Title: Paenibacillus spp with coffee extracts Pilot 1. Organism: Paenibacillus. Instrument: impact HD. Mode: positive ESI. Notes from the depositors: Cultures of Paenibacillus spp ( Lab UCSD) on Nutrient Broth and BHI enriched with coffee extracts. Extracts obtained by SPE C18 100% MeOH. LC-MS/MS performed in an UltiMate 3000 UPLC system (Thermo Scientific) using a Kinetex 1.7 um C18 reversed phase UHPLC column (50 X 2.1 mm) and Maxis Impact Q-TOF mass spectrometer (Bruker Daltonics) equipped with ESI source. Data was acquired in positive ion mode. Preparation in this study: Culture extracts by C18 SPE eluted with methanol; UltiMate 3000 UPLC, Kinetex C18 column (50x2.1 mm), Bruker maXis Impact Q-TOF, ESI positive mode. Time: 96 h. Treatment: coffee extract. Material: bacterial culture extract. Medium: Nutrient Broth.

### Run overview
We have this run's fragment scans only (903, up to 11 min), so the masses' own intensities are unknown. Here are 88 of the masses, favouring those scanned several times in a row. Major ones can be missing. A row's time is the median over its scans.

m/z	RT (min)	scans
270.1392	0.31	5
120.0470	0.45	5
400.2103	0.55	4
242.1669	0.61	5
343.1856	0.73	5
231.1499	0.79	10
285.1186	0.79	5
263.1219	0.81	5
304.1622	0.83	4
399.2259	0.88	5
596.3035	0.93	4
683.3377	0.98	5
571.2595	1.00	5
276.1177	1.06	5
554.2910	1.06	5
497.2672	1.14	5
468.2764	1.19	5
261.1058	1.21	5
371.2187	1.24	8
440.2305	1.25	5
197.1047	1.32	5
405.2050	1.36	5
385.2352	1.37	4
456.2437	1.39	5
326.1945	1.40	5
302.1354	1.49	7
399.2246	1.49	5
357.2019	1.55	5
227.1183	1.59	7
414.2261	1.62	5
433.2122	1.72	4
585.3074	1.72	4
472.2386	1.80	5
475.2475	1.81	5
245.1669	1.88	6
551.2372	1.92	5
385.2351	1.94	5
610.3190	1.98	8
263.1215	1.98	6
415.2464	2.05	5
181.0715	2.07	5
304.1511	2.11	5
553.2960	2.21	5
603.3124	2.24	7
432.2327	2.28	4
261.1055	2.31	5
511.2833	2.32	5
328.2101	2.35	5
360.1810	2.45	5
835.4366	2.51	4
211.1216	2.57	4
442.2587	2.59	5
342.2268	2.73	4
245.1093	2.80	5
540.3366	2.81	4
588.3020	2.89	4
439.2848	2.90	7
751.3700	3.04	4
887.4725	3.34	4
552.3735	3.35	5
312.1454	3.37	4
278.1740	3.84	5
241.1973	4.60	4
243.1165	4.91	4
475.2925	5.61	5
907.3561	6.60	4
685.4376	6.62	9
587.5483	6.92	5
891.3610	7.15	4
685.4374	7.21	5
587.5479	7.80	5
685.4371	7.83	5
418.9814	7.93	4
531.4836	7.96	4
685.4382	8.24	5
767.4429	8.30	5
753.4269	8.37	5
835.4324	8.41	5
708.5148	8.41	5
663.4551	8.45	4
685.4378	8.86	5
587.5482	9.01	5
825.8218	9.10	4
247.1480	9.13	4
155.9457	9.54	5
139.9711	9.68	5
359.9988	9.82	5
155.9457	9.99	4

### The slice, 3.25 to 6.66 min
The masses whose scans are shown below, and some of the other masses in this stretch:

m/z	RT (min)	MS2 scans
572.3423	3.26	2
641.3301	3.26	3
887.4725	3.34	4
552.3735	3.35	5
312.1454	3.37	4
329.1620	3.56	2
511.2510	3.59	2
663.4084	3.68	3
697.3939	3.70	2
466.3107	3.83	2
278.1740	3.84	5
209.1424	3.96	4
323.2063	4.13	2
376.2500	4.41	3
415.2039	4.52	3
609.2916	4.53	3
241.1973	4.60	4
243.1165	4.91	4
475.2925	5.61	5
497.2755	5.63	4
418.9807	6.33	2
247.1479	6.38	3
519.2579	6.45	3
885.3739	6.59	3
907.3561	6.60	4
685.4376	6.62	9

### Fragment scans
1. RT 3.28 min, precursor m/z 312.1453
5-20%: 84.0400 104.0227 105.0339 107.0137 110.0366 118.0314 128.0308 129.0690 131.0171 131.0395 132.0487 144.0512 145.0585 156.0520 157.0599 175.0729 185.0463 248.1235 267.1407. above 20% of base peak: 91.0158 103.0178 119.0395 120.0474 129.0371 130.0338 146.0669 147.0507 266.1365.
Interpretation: Best ion formula, uncertain: C15H22NO6+. This scan alone may not settle the call. Some main peaks are unassigned, so the spectrum may be mixed.

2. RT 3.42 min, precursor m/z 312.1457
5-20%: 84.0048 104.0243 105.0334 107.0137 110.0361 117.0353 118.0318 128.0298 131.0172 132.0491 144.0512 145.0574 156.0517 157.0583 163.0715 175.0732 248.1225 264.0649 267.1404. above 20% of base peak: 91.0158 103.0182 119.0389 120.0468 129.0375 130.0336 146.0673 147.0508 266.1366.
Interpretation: Best ion formula, uncertain: C15H22NO6+. This scan alone may not settle the call. Some main peaks are unassigned, so the spectrum may be mixed.

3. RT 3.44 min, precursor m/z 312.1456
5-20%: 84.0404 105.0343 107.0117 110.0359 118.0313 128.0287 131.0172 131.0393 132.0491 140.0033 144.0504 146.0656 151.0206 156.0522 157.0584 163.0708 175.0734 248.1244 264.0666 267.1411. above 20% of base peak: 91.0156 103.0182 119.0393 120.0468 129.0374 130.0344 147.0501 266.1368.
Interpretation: Best ion formula, uncertain: C15H22NO6+. This scan alone may not settle the call. Some main peaks are unassigned, so the spectrum may be mixed.

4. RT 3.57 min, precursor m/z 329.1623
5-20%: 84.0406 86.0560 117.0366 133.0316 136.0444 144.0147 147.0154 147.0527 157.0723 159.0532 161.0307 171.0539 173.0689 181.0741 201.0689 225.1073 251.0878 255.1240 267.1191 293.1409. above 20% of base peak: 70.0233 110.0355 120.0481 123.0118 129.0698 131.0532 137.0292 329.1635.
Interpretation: Neutral losses: 2 H2O to 293.1409.

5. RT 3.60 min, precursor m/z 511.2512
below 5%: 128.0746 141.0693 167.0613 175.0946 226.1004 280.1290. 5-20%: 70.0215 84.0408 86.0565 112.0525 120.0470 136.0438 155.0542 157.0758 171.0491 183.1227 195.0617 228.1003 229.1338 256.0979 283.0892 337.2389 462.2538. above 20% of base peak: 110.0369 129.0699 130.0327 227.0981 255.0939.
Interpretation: Fragments with one fitting formula: 157.0758 C10H9N2+.

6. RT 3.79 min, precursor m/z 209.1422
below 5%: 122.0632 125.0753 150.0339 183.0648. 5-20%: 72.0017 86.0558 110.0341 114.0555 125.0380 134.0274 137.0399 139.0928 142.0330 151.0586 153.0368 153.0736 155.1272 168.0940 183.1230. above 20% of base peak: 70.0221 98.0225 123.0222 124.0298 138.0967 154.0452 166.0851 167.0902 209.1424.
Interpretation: No confident match or formula.

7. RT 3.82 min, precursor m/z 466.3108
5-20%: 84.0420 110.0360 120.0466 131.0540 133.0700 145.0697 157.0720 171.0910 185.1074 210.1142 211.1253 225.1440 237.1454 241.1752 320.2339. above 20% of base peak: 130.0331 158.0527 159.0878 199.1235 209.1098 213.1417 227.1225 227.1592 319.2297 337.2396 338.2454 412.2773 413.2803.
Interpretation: Neutral losses: 3 H2O to 412.2773. Fragments with one fitting formula: 171.0910 C11H11N2+.

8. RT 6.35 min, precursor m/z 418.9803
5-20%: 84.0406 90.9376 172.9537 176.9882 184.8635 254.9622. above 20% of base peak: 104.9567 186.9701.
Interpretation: Reads as inorganic or metal-containing ion.

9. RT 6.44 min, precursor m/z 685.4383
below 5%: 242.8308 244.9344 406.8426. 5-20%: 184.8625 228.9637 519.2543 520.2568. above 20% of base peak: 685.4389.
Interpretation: Ion formula C42H63NaO4P+; adduct and structure open. Another ion of the same compound would help confirm this.

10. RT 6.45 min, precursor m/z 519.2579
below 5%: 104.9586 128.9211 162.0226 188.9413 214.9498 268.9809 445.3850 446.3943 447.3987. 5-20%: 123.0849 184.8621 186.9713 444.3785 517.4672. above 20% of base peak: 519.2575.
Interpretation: Best ion formula, uncertain: C27H34F3N4O3+. This scan alone may not settle the call.

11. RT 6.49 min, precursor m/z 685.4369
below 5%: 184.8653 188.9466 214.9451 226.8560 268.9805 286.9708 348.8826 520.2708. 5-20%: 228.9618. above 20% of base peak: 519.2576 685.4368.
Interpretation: Ion formula C42H63NaO4P+; adduct and structure open. Another ion of the same compound would help confirm this.

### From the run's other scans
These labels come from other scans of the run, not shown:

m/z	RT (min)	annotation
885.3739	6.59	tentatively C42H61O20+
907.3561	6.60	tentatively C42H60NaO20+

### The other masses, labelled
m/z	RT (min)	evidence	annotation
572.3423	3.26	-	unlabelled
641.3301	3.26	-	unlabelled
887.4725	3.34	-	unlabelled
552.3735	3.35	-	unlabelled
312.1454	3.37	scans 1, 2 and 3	tentatively C15H22NO6+ (the spectrum may be mixed)
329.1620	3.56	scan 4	unlabelled
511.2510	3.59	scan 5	unlabelled
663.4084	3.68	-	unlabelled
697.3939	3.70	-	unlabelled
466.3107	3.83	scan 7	unlabelled
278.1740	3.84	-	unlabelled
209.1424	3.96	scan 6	unlabelled
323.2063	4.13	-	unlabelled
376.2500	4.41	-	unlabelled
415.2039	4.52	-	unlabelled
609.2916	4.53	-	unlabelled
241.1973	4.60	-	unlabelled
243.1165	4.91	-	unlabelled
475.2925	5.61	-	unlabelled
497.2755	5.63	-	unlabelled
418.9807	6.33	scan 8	probably an inorganic or metal-containing ion
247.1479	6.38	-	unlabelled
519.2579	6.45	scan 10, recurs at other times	tentatively C27H34F3N4O3+ (perhaps background, or a peak's tail)
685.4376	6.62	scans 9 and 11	probably C42H63NaO4P+